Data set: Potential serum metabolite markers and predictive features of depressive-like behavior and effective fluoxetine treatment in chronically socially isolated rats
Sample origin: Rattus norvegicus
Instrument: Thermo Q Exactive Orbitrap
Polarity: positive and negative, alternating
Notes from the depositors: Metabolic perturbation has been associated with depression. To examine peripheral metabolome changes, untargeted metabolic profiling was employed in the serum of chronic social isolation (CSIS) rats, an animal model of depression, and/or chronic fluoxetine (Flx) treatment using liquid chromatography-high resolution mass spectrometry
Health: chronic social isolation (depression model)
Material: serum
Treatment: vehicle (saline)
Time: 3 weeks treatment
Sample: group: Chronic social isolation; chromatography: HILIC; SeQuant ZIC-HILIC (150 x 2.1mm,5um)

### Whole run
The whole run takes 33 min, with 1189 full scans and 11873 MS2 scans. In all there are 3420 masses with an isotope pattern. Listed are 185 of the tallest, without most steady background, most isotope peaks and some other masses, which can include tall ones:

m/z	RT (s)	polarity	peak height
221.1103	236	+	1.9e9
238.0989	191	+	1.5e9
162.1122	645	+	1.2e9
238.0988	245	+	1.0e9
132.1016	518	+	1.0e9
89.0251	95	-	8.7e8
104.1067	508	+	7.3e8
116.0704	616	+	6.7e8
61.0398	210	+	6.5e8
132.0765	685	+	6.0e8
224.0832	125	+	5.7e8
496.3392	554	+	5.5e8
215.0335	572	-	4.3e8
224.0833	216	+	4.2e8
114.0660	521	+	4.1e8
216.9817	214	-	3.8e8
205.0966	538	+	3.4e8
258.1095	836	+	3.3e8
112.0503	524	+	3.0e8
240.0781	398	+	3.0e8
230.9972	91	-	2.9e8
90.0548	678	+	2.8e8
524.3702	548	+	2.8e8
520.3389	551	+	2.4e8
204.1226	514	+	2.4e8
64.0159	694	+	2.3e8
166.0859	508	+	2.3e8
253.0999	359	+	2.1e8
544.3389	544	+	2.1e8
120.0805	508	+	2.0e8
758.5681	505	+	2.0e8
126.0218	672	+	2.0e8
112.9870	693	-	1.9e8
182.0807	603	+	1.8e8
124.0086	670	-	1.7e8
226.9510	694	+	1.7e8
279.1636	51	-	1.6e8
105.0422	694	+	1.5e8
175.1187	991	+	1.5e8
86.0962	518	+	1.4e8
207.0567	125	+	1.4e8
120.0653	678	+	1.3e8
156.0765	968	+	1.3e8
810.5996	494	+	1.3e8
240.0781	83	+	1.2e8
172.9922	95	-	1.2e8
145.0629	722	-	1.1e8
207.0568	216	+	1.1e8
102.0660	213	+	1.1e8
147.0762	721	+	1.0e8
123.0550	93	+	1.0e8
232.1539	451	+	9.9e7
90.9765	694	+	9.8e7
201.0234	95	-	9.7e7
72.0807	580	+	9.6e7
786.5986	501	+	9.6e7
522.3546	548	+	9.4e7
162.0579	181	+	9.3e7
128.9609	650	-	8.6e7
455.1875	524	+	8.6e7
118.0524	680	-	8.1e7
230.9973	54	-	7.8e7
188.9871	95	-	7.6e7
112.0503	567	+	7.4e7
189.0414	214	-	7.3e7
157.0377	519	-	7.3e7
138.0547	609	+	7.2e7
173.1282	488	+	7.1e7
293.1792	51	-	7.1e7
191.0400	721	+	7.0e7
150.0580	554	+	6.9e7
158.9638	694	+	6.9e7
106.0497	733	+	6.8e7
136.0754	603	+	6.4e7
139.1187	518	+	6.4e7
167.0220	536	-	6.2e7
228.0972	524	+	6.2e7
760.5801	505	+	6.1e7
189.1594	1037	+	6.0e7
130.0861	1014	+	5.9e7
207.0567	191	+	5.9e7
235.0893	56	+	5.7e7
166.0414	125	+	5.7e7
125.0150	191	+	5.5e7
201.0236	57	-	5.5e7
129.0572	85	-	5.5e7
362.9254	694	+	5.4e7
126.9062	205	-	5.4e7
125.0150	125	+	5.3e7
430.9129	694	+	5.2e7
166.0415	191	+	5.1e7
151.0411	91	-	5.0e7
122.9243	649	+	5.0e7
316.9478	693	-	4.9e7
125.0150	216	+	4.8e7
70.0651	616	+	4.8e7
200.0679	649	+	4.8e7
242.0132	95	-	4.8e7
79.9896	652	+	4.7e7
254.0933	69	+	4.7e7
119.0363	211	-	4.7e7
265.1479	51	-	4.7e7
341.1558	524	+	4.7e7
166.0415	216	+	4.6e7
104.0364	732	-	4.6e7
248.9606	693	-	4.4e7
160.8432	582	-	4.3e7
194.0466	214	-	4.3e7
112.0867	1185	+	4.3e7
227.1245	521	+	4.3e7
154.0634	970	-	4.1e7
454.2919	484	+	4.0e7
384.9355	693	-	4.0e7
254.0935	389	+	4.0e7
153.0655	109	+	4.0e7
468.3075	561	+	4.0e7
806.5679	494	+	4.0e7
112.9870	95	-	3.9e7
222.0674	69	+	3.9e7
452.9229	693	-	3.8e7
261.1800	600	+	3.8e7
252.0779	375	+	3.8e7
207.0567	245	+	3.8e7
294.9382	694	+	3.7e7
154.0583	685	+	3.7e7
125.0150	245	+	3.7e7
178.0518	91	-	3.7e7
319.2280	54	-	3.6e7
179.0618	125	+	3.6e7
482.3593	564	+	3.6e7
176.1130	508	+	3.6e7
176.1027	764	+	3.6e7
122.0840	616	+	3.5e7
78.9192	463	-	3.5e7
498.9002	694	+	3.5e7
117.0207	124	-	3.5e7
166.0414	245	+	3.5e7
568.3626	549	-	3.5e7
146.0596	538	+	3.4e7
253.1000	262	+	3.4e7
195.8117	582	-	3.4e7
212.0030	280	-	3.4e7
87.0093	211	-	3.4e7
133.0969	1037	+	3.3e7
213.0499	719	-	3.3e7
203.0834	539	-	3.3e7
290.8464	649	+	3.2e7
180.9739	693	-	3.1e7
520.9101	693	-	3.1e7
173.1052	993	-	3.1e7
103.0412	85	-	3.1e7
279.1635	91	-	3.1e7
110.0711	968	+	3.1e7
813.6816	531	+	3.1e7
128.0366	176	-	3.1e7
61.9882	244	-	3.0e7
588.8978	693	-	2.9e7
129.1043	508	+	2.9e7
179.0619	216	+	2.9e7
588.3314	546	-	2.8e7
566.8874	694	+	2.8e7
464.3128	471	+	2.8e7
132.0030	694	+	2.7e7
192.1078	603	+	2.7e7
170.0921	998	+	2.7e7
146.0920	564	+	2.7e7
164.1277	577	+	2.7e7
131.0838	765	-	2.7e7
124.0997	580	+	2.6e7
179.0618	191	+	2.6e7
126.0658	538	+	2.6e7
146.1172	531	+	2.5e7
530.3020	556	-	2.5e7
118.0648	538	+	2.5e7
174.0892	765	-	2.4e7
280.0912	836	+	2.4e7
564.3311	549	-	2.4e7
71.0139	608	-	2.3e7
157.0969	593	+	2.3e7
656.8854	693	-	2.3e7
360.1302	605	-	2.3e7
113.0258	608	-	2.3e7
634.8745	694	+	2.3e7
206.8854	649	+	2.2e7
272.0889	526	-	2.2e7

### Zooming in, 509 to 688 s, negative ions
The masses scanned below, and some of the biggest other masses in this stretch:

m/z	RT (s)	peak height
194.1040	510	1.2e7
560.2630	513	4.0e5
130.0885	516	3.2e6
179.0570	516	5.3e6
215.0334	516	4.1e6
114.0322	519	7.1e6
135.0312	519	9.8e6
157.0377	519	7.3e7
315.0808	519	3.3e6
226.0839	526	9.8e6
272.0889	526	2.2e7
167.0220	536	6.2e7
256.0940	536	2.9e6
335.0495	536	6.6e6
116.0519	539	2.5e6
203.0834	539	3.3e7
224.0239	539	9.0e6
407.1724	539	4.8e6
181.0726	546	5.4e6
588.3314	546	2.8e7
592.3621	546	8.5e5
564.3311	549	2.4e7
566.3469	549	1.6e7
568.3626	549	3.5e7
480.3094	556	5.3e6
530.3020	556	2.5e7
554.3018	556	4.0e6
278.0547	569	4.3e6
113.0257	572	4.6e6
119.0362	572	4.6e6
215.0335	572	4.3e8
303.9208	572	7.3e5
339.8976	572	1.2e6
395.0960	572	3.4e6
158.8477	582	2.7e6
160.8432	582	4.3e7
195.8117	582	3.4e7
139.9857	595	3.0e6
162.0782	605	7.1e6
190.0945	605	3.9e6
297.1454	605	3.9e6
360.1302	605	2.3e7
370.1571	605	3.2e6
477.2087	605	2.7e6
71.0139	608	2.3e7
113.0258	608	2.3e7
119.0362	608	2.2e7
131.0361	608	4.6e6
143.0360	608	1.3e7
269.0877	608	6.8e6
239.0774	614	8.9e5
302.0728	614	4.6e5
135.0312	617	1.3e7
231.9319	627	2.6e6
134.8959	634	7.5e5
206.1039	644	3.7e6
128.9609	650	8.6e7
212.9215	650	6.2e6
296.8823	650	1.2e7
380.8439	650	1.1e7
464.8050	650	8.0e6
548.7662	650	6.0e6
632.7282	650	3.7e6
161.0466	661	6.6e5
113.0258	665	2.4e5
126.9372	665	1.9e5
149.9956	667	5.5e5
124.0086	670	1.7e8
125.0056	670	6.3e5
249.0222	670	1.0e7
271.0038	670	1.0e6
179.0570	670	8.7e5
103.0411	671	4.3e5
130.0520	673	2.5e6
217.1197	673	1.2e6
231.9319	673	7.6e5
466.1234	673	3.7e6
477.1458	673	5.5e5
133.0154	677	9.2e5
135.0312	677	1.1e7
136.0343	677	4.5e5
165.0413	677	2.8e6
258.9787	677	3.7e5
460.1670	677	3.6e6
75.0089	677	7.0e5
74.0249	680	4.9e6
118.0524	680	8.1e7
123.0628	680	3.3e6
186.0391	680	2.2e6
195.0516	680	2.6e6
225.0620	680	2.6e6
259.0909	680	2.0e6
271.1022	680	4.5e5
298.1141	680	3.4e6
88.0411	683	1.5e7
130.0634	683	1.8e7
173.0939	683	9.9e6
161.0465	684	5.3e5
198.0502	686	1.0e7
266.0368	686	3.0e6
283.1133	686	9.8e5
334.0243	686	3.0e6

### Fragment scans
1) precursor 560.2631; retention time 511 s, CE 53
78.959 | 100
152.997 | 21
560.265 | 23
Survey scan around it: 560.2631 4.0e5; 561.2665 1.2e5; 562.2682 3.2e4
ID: Formula: undetermined. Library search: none.

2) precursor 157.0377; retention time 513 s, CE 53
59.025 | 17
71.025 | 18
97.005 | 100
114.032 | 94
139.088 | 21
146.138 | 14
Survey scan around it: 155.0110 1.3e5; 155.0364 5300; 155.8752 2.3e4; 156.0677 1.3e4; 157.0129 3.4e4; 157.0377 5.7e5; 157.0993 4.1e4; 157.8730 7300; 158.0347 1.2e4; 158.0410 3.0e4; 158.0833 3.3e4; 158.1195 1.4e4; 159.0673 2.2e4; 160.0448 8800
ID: Tentatively Allantoin, NC(=O)NC1N=C(O)N=C1O or a related isomer (C4H6N4O3, [M-H]-). Estimated probability 0.67.
Possible structures for C4H6N4O3 [M-H]- (probability): Allantoin, NC(=O)NC1N=C(O)N=C1O (0.49); something else (0.51)
Annotated peaks: 71.025: C2H3N2O-; 97.005: C3HN2O2-; 114.032: C3H4N3O2-

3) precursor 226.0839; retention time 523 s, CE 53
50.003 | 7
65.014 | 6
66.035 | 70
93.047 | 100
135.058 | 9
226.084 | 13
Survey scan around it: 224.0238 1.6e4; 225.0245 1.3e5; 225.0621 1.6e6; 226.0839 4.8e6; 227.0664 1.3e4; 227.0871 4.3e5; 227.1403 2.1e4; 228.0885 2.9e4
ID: Likely Deoxycytidine, N=c1ccn(C2CC(O)C(CO)O2)c(O)n1 (C9H13N3O4, [M-H]-). Estimated probability 0.89. Likely class: Pyrimidine nucleosides.
Possible structures for C9H13N3O4 [M-H]- (probability): Deoxycytidine, N=c1ccn(C2CC(O)C(CO)O2)c(O)n1 (0.89); something else (0.11)
Annotated peaks: 50.003: C3N-; 65.014: C3HN2-; 66.035: C4H4N-; 93.047: C5H5N2-; 135.058: C7H7N2O-; 226.084: C9H12N3O4- (precursor)

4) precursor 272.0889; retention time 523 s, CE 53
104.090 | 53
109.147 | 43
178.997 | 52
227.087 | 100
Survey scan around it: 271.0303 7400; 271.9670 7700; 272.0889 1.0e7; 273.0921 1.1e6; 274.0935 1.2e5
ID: Appears at about the same time as scan 3, and the two masses fit one molecule, C9H13N3O4, as [M-H]- there and [M+HCOO]- here. The ion is then C10H14N3O6-.

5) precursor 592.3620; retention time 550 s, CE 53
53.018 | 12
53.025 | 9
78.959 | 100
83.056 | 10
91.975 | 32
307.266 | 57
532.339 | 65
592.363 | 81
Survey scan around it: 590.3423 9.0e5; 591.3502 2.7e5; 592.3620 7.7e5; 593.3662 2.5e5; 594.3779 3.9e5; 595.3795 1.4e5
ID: Probably LPC 20:2, C28H54NO7P, as [M+HCOO]-. Estimated probability 0.79.
Annotated peaks: 78.959: O3P-; 307.266: C20H35O2-; 592.363: C29H55NO9P- (precursor)

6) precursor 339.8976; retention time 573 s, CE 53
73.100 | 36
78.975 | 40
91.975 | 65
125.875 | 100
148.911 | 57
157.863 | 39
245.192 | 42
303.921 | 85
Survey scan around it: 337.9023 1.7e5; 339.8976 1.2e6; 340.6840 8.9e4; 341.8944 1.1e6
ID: Likely inorganic or metal-containing ion. Estimated probability 0.65.

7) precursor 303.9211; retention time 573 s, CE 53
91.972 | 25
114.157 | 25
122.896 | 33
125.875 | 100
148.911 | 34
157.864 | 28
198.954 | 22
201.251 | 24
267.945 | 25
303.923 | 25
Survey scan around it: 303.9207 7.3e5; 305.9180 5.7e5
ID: Likely inorganic or metal-containing ion. Estimated probability 0.65.

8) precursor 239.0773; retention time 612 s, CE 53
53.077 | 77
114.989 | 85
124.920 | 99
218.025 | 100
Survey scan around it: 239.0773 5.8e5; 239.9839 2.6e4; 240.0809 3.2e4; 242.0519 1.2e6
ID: Tentative composition C9H11N4O4-. This ion alone may not settle the call. Some main peaks are unassigned, so the spectrum may be mixed.

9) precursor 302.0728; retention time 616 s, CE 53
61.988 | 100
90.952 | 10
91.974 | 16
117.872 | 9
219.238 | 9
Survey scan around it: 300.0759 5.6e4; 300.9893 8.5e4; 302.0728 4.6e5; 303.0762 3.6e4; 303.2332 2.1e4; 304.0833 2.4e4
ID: Formula candidates: C8H16NO11- 0.20. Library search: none.

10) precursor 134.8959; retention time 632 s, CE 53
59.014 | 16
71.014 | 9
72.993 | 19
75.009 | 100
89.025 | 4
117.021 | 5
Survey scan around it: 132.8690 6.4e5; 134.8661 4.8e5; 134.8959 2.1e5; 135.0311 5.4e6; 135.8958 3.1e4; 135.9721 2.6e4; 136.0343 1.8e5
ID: Formula: undetermined. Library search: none. The spectrum may be mixed.

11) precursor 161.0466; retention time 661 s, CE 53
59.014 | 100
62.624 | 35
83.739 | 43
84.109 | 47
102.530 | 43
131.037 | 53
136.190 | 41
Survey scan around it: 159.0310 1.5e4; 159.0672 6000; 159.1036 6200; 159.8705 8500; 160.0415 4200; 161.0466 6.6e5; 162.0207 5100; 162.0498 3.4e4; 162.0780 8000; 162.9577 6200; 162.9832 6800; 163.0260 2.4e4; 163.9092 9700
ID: Tentative composition C7H5N4O-. Some main peaks are unassigned, so the spectrum may be mixed.

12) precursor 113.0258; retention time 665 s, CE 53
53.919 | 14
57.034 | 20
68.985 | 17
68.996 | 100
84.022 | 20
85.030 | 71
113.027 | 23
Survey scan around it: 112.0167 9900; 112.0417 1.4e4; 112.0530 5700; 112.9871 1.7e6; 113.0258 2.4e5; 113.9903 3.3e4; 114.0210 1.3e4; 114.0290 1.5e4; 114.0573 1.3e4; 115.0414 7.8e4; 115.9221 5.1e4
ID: Formula: undetermined. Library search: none. The spectrum may be mixed.

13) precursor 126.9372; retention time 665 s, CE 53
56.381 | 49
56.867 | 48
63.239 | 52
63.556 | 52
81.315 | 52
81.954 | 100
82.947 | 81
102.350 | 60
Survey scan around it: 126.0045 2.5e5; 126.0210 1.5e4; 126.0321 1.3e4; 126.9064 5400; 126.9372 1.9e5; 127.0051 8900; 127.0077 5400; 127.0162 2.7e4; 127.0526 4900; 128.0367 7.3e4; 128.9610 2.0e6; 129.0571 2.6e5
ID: Likely inorganic or metal-containing ion. Estimated probability 0.80.

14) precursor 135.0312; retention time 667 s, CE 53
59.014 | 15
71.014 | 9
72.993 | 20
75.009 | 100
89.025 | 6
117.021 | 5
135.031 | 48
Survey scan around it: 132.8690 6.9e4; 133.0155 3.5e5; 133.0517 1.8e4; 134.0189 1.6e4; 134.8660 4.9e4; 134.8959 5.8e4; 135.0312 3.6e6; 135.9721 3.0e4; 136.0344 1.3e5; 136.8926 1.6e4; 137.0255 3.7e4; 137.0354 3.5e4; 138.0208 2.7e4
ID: Tentative composition C5H3N4O-. A better scan would help confirm this. Some main peaks are unassigned, so the spectrum may be mixed.

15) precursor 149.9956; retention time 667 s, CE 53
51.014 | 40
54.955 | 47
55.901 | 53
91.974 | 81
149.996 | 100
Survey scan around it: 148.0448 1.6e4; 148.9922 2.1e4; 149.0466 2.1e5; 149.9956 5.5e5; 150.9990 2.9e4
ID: Likely inorganic or metal-containing ion. Estimated probability 0.65.

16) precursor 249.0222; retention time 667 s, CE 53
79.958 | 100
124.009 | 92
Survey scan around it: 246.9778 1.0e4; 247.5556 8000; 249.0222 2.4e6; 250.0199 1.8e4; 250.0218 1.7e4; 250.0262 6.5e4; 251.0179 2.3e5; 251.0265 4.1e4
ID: Ion formula C4H13N2O6S2-; adduct and structure open. Estimated probability 0.95. Likely class: Organic sulfonic acids and derivatives.
Annotated peaks: 124.009: C2H6NO3S-

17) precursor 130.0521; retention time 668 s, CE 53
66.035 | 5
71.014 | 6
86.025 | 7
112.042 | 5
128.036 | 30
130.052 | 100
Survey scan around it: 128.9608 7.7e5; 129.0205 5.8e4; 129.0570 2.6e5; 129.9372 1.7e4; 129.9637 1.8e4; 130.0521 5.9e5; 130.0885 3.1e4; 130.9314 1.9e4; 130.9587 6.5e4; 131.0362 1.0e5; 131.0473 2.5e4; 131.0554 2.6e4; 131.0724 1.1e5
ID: Neutral losses: H2O to 112.042. Formula: undetermined. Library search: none.

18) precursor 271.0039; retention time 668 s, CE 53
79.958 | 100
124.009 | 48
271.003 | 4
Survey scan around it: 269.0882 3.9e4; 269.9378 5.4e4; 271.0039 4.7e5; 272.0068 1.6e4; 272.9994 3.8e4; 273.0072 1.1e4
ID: Tentative composition C12H8NaO4S-. This ion alone may not settle the call. Estimated probability 0.86.

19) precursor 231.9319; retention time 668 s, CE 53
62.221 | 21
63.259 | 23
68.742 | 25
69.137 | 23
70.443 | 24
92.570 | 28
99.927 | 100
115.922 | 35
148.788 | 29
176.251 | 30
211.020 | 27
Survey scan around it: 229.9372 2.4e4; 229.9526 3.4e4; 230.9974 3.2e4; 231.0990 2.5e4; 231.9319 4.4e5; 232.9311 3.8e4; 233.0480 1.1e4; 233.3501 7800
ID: Likely inorganic or metal-containing ion. A better scan would help confirm this. Estimated probability 0.78.

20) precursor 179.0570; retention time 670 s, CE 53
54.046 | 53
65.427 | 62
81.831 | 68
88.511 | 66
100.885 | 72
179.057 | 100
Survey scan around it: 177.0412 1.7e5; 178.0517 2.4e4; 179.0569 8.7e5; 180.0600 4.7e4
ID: Tentative composition C7H7N4O2-. A better scan would help confirm this. Some main peaks are unassigned, so the spectrum may be mixed.

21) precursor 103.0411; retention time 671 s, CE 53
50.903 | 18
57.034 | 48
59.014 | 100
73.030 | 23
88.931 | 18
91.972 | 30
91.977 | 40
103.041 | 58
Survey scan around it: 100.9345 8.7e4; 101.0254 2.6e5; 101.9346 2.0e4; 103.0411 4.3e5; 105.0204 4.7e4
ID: Formula: undetermined. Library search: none.

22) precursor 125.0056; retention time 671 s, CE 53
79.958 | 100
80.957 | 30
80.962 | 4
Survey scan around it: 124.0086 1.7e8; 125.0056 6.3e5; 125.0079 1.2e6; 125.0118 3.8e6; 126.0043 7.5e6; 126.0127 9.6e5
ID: Likely inorganic or metal-containing ion. Estimated probability 0.80. The spectrum may be mixed.

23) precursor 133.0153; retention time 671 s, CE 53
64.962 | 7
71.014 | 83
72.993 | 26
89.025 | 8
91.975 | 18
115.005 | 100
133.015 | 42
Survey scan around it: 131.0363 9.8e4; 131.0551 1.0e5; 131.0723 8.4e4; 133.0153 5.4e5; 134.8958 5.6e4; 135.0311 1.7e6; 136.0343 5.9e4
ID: Neutral losses: H2O to 115.005. Formula: undetermined. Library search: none.

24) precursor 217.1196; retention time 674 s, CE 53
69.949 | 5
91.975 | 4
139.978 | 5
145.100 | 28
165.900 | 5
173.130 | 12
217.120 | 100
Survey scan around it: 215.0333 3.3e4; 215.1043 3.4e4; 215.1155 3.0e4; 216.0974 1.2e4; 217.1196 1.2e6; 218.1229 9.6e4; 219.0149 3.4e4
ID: Likely formula C9H18N2O4 ([M-H]-, ion C9H17N2O4-). A better scan would help confirm this. Estimated probability 0.75.
Annotated peaks: 145.100: C6H13N2O2-; 173.130: C8H17N2O2-; 217.120: C9H17N2O4- (precursor)

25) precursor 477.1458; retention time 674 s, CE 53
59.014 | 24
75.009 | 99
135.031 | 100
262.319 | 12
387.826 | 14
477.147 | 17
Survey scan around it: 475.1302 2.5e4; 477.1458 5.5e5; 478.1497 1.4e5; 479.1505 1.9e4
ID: Formula candidates: C17H25N4O12- 0.15. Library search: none.

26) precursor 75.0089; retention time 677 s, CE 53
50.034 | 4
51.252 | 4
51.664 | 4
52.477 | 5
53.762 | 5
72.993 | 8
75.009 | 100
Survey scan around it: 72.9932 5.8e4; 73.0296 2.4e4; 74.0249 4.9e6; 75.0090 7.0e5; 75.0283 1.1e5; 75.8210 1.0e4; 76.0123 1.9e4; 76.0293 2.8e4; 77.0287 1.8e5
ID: Ion formula C2H3O3-; adduct and structure open. Possibly formed in the source.

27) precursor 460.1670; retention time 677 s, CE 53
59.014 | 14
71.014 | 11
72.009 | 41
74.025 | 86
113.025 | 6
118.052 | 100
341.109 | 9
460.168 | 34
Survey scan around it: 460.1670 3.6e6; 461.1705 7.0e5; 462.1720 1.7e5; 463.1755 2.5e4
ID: Formula: undetermined. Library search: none.

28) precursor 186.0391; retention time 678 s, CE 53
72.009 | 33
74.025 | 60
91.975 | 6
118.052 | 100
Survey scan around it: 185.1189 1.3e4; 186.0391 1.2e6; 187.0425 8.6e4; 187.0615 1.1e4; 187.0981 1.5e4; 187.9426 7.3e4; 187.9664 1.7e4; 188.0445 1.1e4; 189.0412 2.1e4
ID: Formula: undetermined. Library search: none.

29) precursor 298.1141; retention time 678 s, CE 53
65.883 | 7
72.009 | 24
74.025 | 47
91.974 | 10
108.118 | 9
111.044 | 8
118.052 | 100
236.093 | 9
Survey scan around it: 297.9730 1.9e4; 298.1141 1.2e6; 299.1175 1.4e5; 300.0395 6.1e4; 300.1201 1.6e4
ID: Neutral losses: C6H12O6 to 118.052. Formula: undetermined. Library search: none.

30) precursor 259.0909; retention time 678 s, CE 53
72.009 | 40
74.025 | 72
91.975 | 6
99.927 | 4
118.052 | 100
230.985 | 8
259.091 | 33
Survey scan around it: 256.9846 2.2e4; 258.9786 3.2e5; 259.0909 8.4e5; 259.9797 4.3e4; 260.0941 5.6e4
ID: Formula: undetermined. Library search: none.

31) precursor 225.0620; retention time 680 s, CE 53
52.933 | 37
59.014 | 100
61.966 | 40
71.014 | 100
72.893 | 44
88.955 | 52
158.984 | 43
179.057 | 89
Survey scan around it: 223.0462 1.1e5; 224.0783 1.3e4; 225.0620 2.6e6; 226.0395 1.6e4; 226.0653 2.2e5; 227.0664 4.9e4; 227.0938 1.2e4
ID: Tentative composition C8H9N4O4-. This ion alone may not settle the call.

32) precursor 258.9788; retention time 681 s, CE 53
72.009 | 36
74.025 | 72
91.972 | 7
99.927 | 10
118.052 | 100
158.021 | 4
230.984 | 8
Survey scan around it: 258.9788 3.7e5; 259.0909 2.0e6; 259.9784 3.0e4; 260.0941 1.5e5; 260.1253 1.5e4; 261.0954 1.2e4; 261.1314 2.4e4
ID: Formula: undetermined. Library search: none. The spectrum may be mixed.

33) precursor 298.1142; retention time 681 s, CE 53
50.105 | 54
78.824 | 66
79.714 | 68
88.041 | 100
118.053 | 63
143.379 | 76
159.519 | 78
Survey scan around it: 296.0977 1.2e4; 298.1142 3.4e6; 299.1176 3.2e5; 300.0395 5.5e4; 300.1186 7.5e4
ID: Ion formula C10H20NO9-; adduct and structure open. A better scan would help confirm this. Some main peaks are unassigned, so the spectrum may be mixed.

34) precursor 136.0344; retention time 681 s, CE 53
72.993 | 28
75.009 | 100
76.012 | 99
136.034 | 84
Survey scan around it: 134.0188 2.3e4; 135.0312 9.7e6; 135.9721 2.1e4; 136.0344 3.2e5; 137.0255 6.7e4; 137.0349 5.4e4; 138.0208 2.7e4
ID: Tentative composition C5H3N4O-. The selected precursor is its M+1 isotope peak.

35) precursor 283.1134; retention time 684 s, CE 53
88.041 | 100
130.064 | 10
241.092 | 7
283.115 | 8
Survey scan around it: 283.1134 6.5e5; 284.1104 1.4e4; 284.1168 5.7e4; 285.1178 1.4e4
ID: Formula candidates: C9H19N2O8- 0.34. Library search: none.

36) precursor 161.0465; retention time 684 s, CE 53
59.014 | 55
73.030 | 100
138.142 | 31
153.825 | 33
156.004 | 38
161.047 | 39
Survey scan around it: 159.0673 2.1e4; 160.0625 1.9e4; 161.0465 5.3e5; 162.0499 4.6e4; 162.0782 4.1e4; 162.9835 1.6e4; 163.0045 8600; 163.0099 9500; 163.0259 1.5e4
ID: Tentative composition C7H5N4O-. This ion alone may not settle the call. Some main peaks are unassigned, so the spectrum may be mixed.

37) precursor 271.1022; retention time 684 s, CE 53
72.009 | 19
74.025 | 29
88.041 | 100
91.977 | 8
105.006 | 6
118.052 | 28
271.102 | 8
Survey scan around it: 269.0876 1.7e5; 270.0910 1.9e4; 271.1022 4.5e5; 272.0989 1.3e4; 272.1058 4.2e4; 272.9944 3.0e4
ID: Formula: undetermined. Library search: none.

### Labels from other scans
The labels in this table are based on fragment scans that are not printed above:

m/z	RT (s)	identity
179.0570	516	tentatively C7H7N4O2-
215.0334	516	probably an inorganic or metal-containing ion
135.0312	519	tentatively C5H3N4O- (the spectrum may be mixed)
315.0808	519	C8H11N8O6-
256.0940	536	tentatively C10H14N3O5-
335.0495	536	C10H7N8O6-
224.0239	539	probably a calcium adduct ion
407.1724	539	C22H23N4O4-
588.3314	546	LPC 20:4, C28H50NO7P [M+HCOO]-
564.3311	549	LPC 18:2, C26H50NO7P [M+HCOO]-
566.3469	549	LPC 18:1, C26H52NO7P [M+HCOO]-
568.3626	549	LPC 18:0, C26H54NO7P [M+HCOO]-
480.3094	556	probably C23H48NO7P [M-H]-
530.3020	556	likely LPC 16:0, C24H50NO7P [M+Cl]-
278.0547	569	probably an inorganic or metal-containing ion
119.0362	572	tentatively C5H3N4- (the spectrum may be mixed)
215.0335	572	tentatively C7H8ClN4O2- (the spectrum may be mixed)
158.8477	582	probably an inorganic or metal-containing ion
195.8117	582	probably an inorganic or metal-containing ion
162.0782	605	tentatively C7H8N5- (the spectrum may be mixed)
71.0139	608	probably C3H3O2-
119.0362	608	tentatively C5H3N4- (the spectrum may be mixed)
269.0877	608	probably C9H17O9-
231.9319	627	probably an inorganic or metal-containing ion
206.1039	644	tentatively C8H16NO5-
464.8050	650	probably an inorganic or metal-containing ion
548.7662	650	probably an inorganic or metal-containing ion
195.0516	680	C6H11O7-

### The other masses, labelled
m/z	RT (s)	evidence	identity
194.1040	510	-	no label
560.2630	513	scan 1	no label
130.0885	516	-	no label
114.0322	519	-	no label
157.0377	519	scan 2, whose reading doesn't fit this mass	no label
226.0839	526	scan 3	likely Deoxycytidine, C9H13N3O4 [M-H]-
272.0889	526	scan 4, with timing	probably [M+HCOO]- of the molecule that gives 226.0839 (likely Deoxycytidine)
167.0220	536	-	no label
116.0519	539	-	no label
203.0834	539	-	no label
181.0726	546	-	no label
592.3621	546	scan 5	likely LPC 20:2, C28H54NO7P [M+HCOO]-
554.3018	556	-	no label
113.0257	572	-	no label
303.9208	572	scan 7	probably an inorganic or metal-containing ion
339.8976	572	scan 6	probably an inorganic or metal-containing ion
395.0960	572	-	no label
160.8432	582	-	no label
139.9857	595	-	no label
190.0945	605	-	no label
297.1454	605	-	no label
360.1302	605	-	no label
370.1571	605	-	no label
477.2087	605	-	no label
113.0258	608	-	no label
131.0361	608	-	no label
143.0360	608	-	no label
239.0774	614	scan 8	tentatively C9H11N4O4- (the spectrum may be mixed)
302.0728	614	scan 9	no label
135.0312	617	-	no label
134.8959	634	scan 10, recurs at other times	no label (perhaps background, or a peak's tail)
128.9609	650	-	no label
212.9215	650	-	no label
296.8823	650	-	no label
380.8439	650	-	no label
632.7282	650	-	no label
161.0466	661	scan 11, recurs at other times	tentatively C7H5N4O- (the spectrum may be mixed) (perhaps background, or a peak's tail)
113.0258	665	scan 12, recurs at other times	no label (perhaps background, or a peak's tail)
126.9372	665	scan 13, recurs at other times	probably an inorganic or metal-containing ion (perhaps background, or a peak's tail)
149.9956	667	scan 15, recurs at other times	probably an inorganic or metal-containing ion (perhaps background, or a peak's tail)
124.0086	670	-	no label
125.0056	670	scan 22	probably an inorganic or metal-containing ion
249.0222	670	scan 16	C4H13N2O6S2-
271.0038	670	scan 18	tentatively C12H8NaO4S-
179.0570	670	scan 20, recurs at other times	tentatively C7H7N4O2- (the spectrum may be mixed) (perhaps background, or a peak's tail)
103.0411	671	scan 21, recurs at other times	no label (perhaps background, or a peak's tail)
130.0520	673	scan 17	no label
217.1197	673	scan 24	probably C9H18N2O4 [M-H]-
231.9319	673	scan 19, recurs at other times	probably an inorganic or metal-containing ion (perhaps background, or a peak's tail)
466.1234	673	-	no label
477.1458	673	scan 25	no label
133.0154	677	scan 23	no label
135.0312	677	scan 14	tentatively C5H3N4O- (the spectrum may be mixed)
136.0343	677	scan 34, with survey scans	probably an isotope peak of 135.0312
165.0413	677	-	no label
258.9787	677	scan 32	no label
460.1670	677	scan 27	no label
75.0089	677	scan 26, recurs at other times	probably C2H3O3- (perhaps background, or a peak's tail)
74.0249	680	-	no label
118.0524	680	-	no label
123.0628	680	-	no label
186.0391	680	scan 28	no label
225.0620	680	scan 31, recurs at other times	tentatively C8H9N4O4- (perhaps background, or a peak's tail)
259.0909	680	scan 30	no label
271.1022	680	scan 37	no label
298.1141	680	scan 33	probably C10H20NO9- (the spectrum may be mixed)
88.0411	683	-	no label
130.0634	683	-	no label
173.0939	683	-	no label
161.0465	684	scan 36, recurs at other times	tentatively C7H5N4O- (the spectrum may be mixed) (perhaps background, or a peak's tail)
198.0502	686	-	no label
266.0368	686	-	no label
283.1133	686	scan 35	no label
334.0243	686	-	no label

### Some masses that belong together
- At 526 s, 2 masses probably come from one molecule, likely Deoxycytidine (C9H13N3O4): 226.0839 [M-H]- and 272.0889 [M+HCOO]-.